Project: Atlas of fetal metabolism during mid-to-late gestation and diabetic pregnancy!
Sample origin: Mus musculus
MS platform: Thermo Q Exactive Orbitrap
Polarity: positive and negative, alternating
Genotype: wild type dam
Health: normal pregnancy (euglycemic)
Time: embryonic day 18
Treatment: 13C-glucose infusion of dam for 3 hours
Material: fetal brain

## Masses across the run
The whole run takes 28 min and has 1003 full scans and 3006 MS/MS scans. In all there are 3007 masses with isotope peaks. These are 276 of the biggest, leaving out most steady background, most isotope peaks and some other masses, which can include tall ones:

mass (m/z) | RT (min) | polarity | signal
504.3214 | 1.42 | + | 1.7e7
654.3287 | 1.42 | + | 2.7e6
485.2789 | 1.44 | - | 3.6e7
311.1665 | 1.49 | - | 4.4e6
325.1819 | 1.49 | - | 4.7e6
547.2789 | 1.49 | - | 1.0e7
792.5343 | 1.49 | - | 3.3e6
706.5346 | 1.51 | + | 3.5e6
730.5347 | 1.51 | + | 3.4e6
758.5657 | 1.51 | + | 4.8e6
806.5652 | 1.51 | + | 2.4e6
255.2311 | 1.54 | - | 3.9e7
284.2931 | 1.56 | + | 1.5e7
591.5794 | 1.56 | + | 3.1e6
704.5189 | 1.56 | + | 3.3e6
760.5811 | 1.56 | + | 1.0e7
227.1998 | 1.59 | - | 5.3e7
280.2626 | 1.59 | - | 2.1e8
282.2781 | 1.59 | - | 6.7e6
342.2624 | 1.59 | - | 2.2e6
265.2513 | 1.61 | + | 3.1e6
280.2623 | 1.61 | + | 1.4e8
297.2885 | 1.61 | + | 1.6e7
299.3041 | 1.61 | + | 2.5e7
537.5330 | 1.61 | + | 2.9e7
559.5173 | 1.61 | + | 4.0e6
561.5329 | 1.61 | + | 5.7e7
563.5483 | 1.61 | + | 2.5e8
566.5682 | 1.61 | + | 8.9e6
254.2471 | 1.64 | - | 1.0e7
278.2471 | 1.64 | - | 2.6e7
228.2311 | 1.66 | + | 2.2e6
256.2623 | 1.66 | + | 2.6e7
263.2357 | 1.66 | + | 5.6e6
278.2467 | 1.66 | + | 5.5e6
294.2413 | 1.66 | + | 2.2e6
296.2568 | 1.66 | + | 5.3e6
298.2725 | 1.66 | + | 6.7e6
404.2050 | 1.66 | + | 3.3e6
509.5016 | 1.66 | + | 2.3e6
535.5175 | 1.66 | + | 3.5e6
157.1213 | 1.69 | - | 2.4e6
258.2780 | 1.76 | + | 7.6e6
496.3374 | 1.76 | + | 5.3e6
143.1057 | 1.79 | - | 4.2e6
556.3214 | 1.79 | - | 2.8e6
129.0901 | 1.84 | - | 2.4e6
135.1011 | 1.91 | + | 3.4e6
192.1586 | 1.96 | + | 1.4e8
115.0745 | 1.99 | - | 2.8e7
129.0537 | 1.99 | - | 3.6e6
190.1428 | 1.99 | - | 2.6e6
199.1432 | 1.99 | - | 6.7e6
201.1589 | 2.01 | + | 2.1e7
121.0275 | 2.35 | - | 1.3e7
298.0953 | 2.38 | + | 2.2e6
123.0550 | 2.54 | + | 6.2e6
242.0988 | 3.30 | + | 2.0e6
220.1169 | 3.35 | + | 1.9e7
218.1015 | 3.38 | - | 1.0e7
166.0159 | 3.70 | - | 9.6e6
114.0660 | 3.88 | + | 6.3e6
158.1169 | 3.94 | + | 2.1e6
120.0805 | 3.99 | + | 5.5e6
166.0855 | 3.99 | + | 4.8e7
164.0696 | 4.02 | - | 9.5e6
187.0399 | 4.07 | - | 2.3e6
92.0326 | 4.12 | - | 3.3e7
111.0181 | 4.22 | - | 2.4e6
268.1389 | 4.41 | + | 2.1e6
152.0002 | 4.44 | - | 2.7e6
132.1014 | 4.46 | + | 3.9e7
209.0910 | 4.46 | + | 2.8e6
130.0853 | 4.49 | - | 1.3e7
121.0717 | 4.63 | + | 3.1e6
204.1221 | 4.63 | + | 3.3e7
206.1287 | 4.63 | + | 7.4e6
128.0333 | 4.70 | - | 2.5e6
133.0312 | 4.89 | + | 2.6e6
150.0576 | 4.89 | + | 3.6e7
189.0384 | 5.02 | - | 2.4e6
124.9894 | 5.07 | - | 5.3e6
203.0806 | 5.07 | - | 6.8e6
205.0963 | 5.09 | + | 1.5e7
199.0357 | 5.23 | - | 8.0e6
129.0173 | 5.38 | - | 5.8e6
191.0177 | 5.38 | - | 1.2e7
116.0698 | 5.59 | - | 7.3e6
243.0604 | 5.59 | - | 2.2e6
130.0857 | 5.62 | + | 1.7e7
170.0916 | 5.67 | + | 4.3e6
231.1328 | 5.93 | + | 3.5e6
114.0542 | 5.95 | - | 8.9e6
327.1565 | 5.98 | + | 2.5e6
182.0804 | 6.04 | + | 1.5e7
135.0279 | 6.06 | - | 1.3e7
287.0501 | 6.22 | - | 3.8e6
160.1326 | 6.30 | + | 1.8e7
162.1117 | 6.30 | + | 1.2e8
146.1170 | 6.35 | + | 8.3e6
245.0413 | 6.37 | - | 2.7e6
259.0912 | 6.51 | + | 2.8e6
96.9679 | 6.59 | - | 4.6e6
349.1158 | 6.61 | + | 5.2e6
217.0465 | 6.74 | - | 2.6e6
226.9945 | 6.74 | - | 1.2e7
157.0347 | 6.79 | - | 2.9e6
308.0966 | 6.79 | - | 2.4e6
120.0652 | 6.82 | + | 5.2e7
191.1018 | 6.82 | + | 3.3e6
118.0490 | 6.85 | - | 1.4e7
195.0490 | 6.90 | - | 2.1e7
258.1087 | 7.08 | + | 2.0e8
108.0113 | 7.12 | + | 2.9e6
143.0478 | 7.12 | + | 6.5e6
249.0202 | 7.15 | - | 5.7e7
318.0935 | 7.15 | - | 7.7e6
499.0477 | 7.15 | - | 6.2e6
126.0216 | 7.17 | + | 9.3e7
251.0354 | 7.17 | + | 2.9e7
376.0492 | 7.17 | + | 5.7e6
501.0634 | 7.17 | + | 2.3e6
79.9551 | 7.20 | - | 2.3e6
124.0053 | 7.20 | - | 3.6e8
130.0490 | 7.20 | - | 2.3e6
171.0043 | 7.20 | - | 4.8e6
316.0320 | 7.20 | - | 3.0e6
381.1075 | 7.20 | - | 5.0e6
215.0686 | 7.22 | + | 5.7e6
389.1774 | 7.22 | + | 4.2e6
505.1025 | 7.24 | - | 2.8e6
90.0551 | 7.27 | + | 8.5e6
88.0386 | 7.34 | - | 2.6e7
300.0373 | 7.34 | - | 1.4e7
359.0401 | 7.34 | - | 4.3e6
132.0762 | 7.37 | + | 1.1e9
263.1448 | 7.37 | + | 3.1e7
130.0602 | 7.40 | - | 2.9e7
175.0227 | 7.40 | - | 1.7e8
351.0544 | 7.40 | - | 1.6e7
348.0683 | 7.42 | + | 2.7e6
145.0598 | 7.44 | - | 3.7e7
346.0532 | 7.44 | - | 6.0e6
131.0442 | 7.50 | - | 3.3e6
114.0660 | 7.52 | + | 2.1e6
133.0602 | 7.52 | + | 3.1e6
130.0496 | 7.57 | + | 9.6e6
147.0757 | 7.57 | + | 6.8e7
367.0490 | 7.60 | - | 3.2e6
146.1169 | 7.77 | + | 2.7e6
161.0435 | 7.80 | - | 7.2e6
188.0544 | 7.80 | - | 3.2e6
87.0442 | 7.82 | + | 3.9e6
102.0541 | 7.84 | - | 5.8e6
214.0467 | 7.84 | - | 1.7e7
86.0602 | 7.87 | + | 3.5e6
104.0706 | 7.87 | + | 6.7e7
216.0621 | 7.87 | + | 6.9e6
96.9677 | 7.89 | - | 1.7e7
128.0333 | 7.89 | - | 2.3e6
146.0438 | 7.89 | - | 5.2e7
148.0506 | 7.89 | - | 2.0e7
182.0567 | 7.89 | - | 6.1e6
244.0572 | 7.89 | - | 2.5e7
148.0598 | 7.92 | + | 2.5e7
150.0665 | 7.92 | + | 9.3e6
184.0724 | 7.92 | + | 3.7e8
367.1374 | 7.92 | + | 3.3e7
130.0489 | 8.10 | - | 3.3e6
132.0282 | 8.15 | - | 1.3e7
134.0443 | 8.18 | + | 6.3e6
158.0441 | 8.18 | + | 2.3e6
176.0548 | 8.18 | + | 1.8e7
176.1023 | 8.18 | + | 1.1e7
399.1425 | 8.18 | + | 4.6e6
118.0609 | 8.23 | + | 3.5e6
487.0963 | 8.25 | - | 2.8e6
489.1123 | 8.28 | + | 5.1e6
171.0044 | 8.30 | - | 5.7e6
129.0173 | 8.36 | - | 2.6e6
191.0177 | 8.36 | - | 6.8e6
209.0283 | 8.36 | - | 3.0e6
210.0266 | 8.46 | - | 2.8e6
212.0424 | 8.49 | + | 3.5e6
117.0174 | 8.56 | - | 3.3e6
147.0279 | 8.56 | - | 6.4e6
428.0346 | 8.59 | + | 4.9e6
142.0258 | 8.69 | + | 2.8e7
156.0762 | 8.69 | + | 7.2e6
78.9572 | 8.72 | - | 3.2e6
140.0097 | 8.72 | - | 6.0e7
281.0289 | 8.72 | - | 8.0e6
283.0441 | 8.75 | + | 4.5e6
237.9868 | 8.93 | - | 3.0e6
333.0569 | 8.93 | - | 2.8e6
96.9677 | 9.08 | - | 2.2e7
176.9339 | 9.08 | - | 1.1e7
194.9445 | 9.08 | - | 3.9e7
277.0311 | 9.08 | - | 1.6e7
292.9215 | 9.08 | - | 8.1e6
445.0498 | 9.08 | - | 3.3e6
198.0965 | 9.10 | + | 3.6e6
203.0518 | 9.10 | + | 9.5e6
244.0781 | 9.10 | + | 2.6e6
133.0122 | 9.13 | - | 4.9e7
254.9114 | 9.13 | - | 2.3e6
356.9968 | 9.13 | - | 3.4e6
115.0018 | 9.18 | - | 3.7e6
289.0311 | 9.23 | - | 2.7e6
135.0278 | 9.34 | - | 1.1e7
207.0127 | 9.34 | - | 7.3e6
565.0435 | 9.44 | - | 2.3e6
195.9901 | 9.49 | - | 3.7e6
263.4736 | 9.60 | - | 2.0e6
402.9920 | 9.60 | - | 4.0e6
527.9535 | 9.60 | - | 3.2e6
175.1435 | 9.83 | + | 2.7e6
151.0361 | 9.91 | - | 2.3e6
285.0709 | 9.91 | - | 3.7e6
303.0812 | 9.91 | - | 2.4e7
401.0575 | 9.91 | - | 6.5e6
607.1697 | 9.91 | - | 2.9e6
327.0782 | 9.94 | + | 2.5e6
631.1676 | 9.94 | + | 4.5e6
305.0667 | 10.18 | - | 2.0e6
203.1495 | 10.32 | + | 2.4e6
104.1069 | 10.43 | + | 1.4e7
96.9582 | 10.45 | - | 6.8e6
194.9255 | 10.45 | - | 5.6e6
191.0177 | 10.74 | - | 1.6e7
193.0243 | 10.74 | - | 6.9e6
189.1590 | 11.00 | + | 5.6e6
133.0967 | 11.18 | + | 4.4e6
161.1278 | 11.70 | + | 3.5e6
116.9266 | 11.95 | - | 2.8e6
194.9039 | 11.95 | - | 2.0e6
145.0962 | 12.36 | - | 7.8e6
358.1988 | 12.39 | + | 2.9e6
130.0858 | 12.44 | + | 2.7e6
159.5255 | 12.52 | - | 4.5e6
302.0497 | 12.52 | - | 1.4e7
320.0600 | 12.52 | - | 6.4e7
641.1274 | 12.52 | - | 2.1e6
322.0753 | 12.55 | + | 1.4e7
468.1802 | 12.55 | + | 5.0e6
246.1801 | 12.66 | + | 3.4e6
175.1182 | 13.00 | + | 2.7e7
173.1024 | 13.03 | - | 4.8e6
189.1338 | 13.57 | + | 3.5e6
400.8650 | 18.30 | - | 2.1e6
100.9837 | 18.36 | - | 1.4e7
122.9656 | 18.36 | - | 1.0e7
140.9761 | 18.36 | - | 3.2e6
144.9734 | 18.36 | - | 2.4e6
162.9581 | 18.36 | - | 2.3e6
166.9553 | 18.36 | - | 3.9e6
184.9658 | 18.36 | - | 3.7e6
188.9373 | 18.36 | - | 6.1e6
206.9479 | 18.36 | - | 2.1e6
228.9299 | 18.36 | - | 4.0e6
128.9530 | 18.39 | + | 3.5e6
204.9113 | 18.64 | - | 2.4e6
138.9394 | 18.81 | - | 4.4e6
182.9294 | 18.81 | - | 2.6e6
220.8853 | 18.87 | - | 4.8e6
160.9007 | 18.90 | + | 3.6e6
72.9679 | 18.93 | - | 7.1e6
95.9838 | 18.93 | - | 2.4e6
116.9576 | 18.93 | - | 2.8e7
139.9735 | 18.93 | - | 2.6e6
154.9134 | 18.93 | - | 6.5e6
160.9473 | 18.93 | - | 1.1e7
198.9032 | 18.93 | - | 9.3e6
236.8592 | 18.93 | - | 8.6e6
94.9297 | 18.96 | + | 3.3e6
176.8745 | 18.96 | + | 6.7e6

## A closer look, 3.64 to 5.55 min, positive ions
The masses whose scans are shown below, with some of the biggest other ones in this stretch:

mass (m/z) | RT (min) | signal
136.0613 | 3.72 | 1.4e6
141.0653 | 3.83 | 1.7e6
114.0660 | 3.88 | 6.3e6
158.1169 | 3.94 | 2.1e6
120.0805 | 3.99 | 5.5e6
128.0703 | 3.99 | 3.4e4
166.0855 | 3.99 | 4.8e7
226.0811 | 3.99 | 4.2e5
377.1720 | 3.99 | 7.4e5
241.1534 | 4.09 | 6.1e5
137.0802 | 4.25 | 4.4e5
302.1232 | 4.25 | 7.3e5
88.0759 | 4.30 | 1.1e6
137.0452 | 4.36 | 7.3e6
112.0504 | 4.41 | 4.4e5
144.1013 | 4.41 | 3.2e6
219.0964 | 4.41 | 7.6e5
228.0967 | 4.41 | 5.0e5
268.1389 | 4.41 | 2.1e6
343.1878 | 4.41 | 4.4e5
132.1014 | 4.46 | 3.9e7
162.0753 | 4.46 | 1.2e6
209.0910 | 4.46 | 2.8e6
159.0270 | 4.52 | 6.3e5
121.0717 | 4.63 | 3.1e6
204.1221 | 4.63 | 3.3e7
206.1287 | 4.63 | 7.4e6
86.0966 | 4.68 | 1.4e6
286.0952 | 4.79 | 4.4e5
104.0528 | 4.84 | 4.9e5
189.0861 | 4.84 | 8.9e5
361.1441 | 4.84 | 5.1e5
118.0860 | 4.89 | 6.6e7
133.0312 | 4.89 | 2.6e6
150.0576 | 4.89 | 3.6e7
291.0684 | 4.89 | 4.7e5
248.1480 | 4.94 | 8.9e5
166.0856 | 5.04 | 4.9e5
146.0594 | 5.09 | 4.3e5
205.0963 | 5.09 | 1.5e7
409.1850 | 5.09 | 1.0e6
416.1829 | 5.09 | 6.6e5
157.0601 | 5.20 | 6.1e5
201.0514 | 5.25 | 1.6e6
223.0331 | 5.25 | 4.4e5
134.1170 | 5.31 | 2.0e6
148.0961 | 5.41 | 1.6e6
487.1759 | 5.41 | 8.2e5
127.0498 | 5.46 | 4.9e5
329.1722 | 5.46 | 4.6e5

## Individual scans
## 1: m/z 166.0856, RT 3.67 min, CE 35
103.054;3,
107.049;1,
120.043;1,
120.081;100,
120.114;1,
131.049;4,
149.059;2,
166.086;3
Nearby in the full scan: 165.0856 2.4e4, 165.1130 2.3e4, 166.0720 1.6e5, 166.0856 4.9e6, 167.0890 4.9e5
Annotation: Level 2: Phenylalanine | C9H11NO2 | [M+H]+ | c1(CC(N)C(=O)O)ccccc1. Belongs to Organic acids and derivatives > Carboxylic acids and derivatives.
Annotated peaks:
m/z 166.086 C9H12NO2+ precursor
m/z 149.059 C9H9O2+ loss of NH3
m/z 131.049 C9H7O+ loss of H2O + NH3
m/z 120.081 C8H10N+ loss of CH2O2
m/z 107.049 C7H7O+ loss of C2H5NO
m/z 103.054 C8H7+ loss of CH5NO2

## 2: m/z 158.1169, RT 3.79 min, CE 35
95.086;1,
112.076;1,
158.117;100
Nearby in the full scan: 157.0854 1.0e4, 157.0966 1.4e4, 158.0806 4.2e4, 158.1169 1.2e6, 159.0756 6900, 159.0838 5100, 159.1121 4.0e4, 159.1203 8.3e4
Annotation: Likely formula C8H15NO2 ([M+H]+, ion C8H16NO2+). (p = 0.93).
Annotated peaks:
m/z 158.117 C8H16NO2+ precursor
m/z 112.076 C6H10NO+ loss of C2H6O
m/z 95.086 C7H11+ loss of CH5NO2
Structure candidates for C8H15NO2 [M+H]+, most likely first:
tranexamic acid, NCC1CCC(C(=O)O)CC1 0.07
7-methylazepane-2-carboxylic acid, CC1CCCCC(C(=O)O)N1 0.03
something else 0.90

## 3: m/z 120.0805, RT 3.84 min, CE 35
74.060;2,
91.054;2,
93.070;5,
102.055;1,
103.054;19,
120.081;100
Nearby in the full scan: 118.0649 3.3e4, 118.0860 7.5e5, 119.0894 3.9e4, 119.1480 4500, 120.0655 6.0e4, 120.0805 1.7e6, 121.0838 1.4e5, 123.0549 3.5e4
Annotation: Appears at about the same time as scan 1, which has this ion among its fragments, so it may be a piece formed before the scan. Going by this scan only: The ion is C8H10N+. (p = 1.00).
Annotated peaks:
m/z 120.081 C8H10N+ precursor
m/z 103.054 C8H7+ loss of NH3
m/z 93.070 C7H9+ loss of HCN
m/z 91.054 C7H7+ loss of CH3N

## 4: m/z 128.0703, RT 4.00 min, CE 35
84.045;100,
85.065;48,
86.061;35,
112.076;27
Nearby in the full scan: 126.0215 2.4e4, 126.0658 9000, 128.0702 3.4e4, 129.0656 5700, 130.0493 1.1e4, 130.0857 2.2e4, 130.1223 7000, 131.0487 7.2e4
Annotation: Likely formula C6H9NO2 ([M+H]+, ion C6H10NO2+). (p = 0.91).
Annotated peaks:
m/z 86.061 C4H8NO+ loss of C2H2O
m/z 85.065 C5H9O+ loss of HNCO
m/z 84.045 C4H6NO+ loss of C2H4O
Structure candidates for C6H9NO2 [M+H]+, most likely first:
2-isocyanatooxane, O=C=NC1CCCCO1 0.06
1,6-dioxa-2-azaspiro[4.4]non-2-ene, C1=NOC2(C1)CCCO2 0.04
something else 0.90

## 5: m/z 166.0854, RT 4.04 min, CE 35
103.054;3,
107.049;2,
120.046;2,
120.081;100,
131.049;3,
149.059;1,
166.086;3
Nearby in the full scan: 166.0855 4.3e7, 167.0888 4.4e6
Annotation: Neutral formula C9H11NO2 ([M+H]+); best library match Phenylalanine, SMILES c1cccc(CC(N)C(=O)O)c1. No standard was run, so an isomer is possible. Class: Organic acids and derivatives / Carboxylic acids and derivatives.
Annotated peaks:
m/z 166.086 C9H12NO2+ precursor
m/z 149.059 C9H9O2+ loss of NH3
m/z 131.049 C9H7O+ loss of H2O + NH3
m/z 120.081 C8H10N+ loss of CH2O2
m/z 107.049 C7H7O+ loss of C2H5NO
m/z 103.054 C8H7+ loss of CH5NO2

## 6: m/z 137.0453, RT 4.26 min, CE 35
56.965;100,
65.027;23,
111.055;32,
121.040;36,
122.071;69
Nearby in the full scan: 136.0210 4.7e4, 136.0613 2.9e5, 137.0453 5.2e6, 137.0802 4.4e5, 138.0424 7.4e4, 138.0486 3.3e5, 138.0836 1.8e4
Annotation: Best ion formula, uncertain: C5H5N4O+. This scan alone may not settle the call. Some main peaks are unassigned, so the spectrum may be mixed.

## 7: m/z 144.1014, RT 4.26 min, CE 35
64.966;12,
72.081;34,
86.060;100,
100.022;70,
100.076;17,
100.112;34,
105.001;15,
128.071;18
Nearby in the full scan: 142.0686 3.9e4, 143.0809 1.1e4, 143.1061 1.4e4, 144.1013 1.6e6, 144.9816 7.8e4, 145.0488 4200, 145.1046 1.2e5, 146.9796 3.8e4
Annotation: The ion is C7H14NO2+. (p = 0.90).
Annotated peaks:
m/z 128.071 C6H10NO2+ loss of CH4
m/z 100.112 C6H14N+ loss of CO2
m/z 100.076 C5H10NO+ loss of C2H4O
m/z 86.060 C4H8NO+ loss of C3H6O
m/z 72.081 C4H10N+ loss of C3H4O2

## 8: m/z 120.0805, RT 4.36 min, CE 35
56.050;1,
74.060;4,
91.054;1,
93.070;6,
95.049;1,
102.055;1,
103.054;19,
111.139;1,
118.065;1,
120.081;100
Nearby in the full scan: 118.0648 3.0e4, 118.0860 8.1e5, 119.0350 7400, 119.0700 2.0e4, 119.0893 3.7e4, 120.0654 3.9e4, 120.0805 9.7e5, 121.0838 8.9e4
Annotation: This mass peaks at the same time as that of scan 1, whose fragments include this mass, so it may be a piece broken off in the ion source. Without that clue: The ion is C8H10N+. May be an in-source fragment. (p = 1.00).
Annotated peaks:
m/z 120.081 C8H10N+ precursor
m/z 103.054 C8H7+ loss of NH3
m/z 93.070 C7H9+ loss of HCN
m/z 91.054 C7H7+ loss of CH3N
m/z 56.050 C3H6N+ loss of C5H4

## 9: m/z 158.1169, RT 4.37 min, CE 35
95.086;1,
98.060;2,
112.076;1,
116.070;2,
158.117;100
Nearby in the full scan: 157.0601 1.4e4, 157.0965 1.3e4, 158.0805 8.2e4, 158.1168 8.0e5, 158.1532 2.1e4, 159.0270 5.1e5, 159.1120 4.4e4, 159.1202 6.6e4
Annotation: Likely formula C8H15NO2 ([M+H]+, ion C8H16NO2+). (p = 0.98).
Annotated peaks:
m/z 158.117 C8H16NO2+ precursor
m/z 116.070 C5H10NO2+ loss of C3H6
m/z 112.076 C6H10NO+ loss of C2H6O
m/z 98.060 C5H8NO+ loss of C3H8O
m/z 95.086 C7H11+ loss of CH5NO2

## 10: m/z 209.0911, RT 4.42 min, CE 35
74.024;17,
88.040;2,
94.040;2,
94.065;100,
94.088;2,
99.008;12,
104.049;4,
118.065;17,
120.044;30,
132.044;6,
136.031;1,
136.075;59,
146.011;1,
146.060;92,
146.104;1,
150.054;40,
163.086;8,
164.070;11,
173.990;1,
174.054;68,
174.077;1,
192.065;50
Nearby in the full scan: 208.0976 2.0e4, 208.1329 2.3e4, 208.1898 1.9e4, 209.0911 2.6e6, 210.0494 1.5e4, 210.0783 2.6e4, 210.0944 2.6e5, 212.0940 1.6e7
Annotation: Level 2: Kynurenine | C10H12N2O3 | [M+H]+ | Nc1ccccc1C(=O)CC(N)C(=O)O. Class: Organic oxygen compounds / Organooxygen compounds.
Annotated peaks:
m/z 192.065 C10H10NO3+ loss of NH3
m/z 174.054 C10H8NO2+ loss of H2O + NH3
m/z 164.070 C9H10NO2+ loss of CH3NO
m/z 163.086 C9H11N2O+ loss of CH2O2
m/z 150.054 C8H8NO2+ loss of C2H5NO
m/z 146.060 C9H8NO+ loss of CH5NO2
m/z 136.075 C8H10NO+ from *CC(=O)c1ccccc1N
m/z 132.044 C8H6NO+ loss of C2H7NO2
m/z 120.044 C7H6NO+ from *C(=O)c1ccccc1N
m/z 118.065 C8H8N+ loss of C2H5NO3
m/z 104.049 C7H6N+
m/z 99.008 C4H3O3+
m/z 94.065 C6H8N+ from *c1ccccc1N
m/z 88.040 C3H6NO2+
m/z 74.024 C2H4NO2+

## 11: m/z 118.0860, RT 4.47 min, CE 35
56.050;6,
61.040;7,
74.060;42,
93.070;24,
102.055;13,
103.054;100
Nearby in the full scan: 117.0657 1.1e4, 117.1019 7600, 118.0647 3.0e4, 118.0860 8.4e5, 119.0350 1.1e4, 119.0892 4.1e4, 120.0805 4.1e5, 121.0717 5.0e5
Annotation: The ion is C5H12NO2+. Some main peaks are unassigned, so the spectrum may be mixed.

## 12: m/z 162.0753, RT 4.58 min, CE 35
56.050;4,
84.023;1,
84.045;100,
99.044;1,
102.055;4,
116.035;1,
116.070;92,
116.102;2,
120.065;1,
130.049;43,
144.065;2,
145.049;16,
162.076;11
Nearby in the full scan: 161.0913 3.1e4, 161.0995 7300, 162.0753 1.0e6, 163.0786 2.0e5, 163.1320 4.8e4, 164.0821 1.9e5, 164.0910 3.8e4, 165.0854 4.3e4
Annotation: Level 2: Glutamic acid gamma methyl ester | C6H11NO4 | [M+H]+ | COC(=O)CCC(N)C(=O)O No standard was run, so an isomer is possible.
Annotated peaks:
m/z 162.076 C6H12NO4+ precursor
m/z 145.049 C6H9O4+ loss of NH3
m/z 144.065 C6H10NO3+ loss of H2O
m/z 130.049 C5H8NO3+ loss of CH4O
m/z 116.070 C5H10NO2+ loss of CH2O2
m/z 102.055 C4H8NO2+ from *CCC(N)C(=O)O
m/z 99.044 C5H7O2+ loss of CH5NO2
m/z 84.045 C4H6NO+ loss of C2H6O3
m/z 56.050 C3H6N+

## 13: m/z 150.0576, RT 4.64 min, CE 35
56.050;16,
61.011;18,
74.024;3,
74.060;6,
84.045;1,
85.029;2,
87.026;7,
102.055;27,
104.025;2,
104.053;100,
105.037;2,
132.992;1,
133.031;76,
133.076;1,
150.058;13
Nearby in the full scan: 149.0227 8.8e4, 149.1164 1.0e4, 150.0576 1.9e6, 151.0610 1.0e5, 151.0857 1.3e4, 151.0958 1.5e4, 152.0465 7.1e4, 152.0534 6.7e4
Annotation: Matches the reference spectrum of Methionine. Formula C5H11NO2S, ion [M+H]+, structure CSCCC(N)C(=O)O. (Organic acids and derivatives > Carboxylic acids and derivatives).
Annotated peaks:
m/z 150.058 C5H12NO2S+ precursor
m/z 133.031 C5H9O2S+ loss of NH3
m/z 105.037 C4H9OS+ loss of CH3NO
m/z 104.053 C4H10NS+ loss of CH2O2
m/z 102.055 C4H8NO2+ loss of CH4S
m/z 87.026 C4H7S+ loss of CH5NO2
m/z 85.029 C4H5O2+
m/z 84.045 C4H6NO+
m/z 74.060 C3H8NO+ loss of C2H4OS
m/z 74.024 C2H4NO2+ loss of C3H8S
m/z 61.011 C2H5S+ loss of C3H7NO2
m/z 56.050 C3H6N+ loss of C2H6O2S

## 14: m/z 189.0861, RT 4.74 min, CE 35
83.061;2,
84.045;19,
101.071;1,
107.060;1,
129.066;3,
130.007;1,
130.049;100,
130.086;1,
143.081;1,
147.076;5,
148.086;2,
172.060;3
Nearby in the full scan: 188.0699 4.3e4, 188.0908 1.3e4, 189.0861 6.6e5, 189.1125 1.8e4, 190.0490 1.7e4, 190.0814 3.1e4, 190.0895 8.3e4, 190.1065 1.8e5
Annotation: C7H12N2O4, seen as [M+H]+. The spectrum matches Aceglutamide, CC(=O)NC(CCC(N)=O)C(=O)O (MSI level 2). Class: Organic acids and derivatives > Carboxylic acids and derivatives.
Annotated peaks:
m/z 172.060 C7H10NO4+ loss of NH3
m/z 147.076 C5H11N2O3+ loss of C2H2O
m/z 143.081 C6H11N2O2+ loss of CH2O2
m/z 130.049 C5H8NO3+ loss of C2H5NO
m/z 129.066 C5H9N2O2+ loss of C2H4O2
m/z 101.071 C4H9N2O+ loss of C3H4O3
m/z 84.045 C4H6NO+
m/z 83.061 C4H7N2+

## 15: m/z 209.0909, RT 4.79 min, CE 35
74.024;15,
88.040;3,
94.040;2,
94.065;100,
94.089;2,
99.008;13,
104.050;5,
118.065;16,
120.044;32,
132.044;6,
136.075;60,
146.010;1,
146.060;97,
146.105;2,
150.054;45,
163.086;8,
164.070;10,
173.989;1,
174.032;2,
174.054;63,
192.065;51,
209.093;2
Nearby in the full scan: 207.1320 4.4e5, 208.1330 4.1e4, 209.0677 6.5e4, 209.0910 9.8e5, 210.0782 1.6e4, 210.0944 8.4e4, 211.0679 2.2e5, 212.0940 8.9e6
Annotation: Kynurenine, C10H12N2O3, [M+H]+, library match (level 2). SMILES Nc1ccccc1C(=O)CC(N)C(=O)O. Belongs to Organic oxygen compounds > Organooxygen compounds.
Annotated peaks:
m/z 209.093 C10H13N2O3+ precursor
m/z 192.065 C10H10NO3+ loss of NH3
m/z 174.054 C10H8NO2+ loss of H2O + NH3
m/z 164.070 C9H10NO2+ loss of CH3NO
m/z 163.086 C9H11N2O+ loss of CH2O2
m/z 150.054 C8H8NO2+ loss of C2H5NO
m/z 146.060 C9H8NO+ loss of CH5NO2
m/z 136.075 C8H10NO+ from *CC(=O)c1ccccc1N
m/z 132.044 C8H6NO+ loss of C2H7NO2
m/z 120.044 C7H6NO+ from *C(=O)c1ccccc1N
m/z 118.065 C8H8N+ loss of C2H5NO3
m/z 104.050 C7H6N+
m/z 99.008 C4H3O3+
m/z 94.065 C6H8N+ from *c1ccccc1N
m/z 88.040 C3H6NO2+
m/z 74.024 C2H4NO2+

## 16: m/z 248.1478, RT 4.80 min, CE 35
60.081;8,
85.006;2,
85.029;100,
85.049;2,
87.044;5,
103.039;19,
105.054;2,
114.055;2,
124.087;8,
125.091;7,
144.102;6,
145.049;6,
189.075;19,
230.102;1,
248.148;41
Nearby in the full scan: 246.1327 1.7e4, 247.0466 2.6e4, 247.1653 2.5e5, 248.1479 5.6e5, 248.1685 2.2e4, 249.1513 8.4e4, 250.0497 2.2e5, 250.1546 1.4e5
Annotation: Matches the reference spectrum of CAR 4:0;O: C11H21NO5, ion [M+H]+. Only the carbons, unsaturation and extra oxygens of the chain are known. (acylcarnitine).
Annotated peaks:
m/z 248.148 C11H22NO5+ precursor
m/z 189.075 C8H13O5+ loss of C3H9N
m/z 144.102 C7H14NO2+
m/z 103.039 C4H7O3+
m/z 85.029 C4H5O2+
m/z 60.081 C3H10N+

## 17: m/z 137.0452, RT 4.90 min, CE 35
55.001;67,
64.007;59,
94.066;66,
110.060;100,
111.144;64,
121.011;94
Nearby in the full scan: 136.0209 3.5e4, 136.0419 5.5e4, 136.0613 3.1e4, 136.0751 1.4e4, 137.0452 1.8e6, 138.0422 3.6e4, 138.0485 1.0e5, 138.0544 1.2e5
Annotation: Best ion formula, uncertain: C5H5N4O+. Some main peaks are unassigned, so the spectrum may be mixed.

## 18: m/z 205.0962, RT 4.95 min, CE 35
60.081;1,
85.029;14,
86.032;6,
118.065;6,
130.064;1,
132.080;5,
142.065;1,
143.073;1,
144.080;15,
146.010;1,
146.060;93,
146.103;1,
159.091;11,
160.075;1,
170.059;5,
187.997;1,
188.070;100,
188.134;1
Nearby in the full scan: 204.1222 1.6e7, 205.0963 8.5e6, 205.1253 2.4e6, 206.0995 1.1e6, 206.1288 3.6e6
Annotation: Level 2: Tryptophan | C11H12N2O2 | [M+H]+ | NC(Cc1c[nH]c2ccccc12)C(=O)O Could also be O=C(O)CNCc1c[nH]c2ccccc12. Compound class: Organoheterocyclic compounds / Indoles and derivatives.
Annotated peaks:
m/z 188.070 C11H10NO2+ loss of NH3
m/z 170.059 C11H8NO+ loss of H2O + NH3
m/z 160.075 C10H10NO+ loss of CH3NO
m/z 159.091 C10H11N2+ loss of CH2O2
m/z 146.060 C9H8NO+ loss of C2H5NO
m/z 144.080 C10H10N+ loss of CH3NO2
m/z 142.065 C10H8N+ loss of CH5NO2
m/z 132.080 C9H10N+ loss of C2H3NO2
m/z 130.064 C9H8N+ loss of C2H5NO2
m/z 118.065 C8H8N+ loss of C3H5NO2

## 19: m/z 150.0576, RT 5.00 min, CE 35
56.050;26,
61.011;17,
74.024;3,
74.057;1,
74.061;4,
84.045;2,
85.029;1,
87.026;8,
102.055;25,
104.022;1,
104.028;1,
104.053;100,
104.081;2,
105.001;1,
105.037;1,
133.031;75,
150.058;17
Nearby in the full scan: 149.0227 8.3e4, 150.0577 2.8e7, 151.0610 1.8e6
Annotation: Putatively Methionine (C5H11NO2S, [M+H]+): CSCCC(N)C(=O)O. Compound class: Organic acids and derivatives > Carboxylic acids and derivatives.
Annotated peaks:
m/z 150.058 C5H12NO2S+ precursor
m/z 133.031 C5H9O2S+ loss of NH3
m/z 105.037 C4H9OS+ loss of CH3NO
m/z 104.053 C4H10NS+ loss of CH2O2
m/z 102.055 C4H8NO2+ loss of CH4S
m/z 87.026 C4H7S+ loss of CH5NO2
m/z 85.029 C4H5O2+
m/z 84.045 C4H6NO+
m/z 74.061 C3H8NO+ loss of C2H4OS
m/z 74.024 C2H4NO2+ loss of C3H8S
m/z 61.011 C2H5S+ loss of C3H7NO2
m/z 56.050 C3H6N+ loss of C2H6O2S

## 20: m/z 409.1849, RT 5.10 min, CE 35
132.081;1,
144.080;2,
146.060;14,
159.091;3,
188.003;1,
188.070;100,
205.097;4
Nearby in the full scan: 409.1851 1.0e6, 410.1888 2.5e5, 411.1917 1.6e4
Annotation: Appears at about the same time as scan 18, and together they fit one molecule, C11H12N2O2, as [M+H]+ there and [2M+H]+ here. The ion is then C22H25N4O4+.
Annotated peaks:
m/z 205.097 C11H13N2O2+
m/z 188.070 C11H10NO2+
m/z 146.060 C9H8NO+

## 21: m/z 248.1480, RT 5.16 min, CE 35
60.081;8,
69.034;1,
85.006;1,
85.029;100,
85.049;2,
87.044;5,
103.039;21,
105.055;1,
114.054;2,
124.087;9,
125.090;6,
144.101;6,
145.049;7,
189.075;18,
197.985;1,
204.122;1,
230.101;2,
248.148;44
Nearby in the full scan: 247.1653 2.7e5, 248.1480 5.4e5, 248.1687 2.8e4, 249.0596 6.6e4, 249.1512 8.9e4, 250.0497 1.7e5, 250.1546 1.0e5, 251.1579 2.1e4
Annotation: C11H21NO5, seen as [M+H]+: CAR 4:0;O. (acylcarnitine).
Annotated peaks:
m/z 248.148 C11H22NO5+ precursor
m/z 189.075 C8H13O5+ loss of C3H9N
m/z 144.101 C7H14NO2+
m/z 103.039 C4H7O3+
m/z 85.029 C4H5O2+
m/z 60.081 C3H10N+

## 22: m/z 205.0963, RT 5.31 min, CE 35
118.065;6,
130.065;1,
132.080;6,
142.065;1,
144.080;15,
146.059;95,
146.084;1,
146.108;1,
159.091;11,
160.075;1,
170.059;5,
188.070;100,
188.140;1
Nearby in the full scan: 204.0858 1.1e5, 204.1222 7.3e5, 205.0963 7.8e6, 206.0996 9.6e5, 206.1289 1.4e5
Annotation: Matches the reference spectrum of Tryptophan. Formula C11H12N2O2, ion [M+H]+, structure NC(Cc1c[nH]c2ccccc12)C(=O)O. The isomer O=C(O)CNCc1c[nH]c2ccccc12 fits about as well. (Indoles and derivatives).
Annotated peaks:
m/z 188.070 C11H10NO2+ loss of NH3
m/z 170.059 C11H8NO+ loss of H2O + NH3
m/z 160.075 C10H10NO+ loss of CH3NO
m/z 159.091 C10H11N2+ loss of CH2O2
m/z 146.059 C9H8NO+ loss of C2H5NO
m/z 144.080 C10H10N+ loss of CH3NO2
m/z 142.065 C10H8N+ loss of CH5NO2
m/z 132.080 C9H10N+ loss of C2H3NO2
m/z 130.065 C9H8N+ loss of C2H5NO2
m/z 118.065 C8H8N+ loss of C3H5NO2

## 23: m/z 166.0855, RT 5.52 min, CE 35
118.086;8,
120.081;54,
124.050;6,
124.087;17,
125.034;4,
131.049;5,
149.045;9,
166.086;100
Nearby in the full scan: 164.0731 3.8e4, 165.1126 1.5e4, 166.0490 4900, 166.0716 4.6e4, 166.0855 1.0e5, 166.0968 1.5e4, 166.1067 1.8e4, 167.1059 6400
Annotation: Likely formula C9H11NO2 ([M+H]+, ion C9H12NO2+). (p = 0.95).
Annotated peaks:
m/z 166.086 C9H12NO2+ precursor
m/z 131.049 C9H7O+ loss of H2O + NH3
m/z 120.081 C8H10N+ loss of CH2O2
Structure candidates for C9H11NO2 [M+H]+, most likely first:
Phenylalanine, NC(Cc1ccccc1)C(=O)O 0.46
something else 0.54

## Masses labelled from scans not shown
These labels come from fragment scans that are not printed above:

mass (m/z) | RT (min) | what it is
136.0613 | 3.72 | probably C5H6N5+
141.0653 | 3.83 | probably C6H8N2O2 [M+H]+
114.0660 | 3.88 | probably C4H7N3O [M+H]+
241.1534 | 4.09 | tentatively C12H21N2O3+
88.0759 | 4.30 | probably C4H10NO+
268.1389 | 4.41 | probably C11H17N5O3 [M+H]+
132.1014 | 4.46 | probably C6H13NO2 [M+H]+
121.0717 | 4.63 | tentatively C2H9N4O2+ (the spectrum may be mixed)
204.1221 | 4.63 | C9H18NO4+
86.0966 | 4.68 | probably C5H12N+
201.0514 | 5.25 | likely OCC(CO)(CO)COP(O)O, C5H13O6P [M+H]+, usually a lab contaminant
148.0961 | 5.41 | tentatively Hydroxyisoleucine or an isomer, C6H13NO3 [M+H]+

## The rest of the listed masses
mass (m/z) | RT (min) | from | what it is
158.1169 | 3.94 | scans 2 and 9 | probably C8H15NO2 [M+H]+
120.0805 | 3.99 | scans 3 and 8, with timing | C8H10N+, probably an in-source fragment of the molecule that gives 166.0855 (putatively Phenylalanine)
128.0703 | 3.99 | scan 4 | probably C6H9NO2 [M+H]+
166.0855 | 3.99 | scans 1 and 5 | putatively Phenylalanine, C9H11NO2 [M+H]+
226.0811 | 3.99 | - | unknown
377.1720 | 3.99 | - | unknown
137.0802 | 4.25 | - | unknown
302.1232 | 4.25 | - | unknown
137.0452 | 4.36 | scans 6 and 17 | tentatively C5H5N4O+ (the spectrum may be mixed)
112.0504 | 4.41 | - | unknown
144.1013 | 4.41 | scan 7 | C7H14NO2+
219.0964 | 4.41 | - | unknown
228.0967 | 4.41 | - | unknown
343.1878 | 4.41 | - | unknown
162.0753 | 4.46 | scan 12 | putatively Glutamic acid gamma methyl ester, C6H11NO4 [M+H]+
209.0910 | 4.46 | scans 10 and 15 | putatively Kynurenine, C10H12N2O3 [M+H]+
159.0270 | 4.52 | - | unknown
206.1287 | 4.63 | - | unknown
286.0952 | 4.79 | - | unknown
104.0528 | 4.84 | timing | probably an in-source fragment of the molecule that gives 150.0576 (putatively Methionine)
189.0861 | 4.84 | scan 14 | putatively Aceglutamide, C7H12N2O4 [M+H]+
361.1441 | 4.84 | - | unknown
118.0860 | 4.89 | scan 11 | probably C5H12NO2+ (the spectrum may be mixed)
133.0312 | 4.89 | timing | probably [M+H-NH3]+ of the molecule that gives 150.0576 (putatively Methionine)
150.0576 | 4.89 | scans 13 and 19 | putatively Methionine, C5H11NO2S [M+H]+
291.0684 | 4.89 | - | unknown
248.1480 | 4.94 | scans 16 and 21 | putatively CAR 4:0;O, C11H21NO5 [M+H]+
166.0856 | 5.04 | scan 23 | probably C9H11NO2 [M+H]+
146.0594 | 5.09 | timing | probably an in-source fragment of the molecule that gives 205.0963 (putatively Tryptophan or an isomer)
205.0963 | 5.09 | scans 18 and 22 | putatively Tryptophan or an isomer, C11H12N2O2 [M+H]+
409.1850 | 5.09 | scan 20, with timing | probably [2M+H]+ of the molecule that gives 205.0963 (putatively Tryptophan or an isomer)
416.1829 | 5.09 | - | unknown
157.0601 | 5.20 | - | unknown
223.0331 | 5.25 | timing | probably [M+Na]+ of the molecule that gives 201.0514 (likely OCC(CO)(CO)COP(O)O), usually a lab contaminant
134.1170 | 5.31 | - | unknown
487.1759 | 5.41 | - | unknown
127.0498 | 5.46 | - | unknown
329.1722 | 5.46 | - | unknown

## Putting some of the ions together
- At 3.99 min, 2 masses probably come from one molecule, putatively Phenylalanine (C9H11NO2): 166.0855 [M+H]+ and 120.0805 fragment.
- At 4.89 min, 3 masses probably come from one molecule, putatively Methionine (C5H11NO2S): 150.0576 [M+H]+, 133.0312 [M+H-NH3]+ and 104.0528 fragment.
- At 5.09 min, 3 masses probably come from one molecule, putatively Tryptophan or an isomer (C11H12N2O2): 205.0963 [M+H]+, 409.1850 [2M+H]+ and 146.0594 fragment.
- At 5.25 min, 2 masses probably come from one molecule, likely OCC(CO)(CO)COP(O)O (C5H13O6P), usually a lab contaminant: 201.0514 [M+H]+ and 223.0331 [M+Na]+.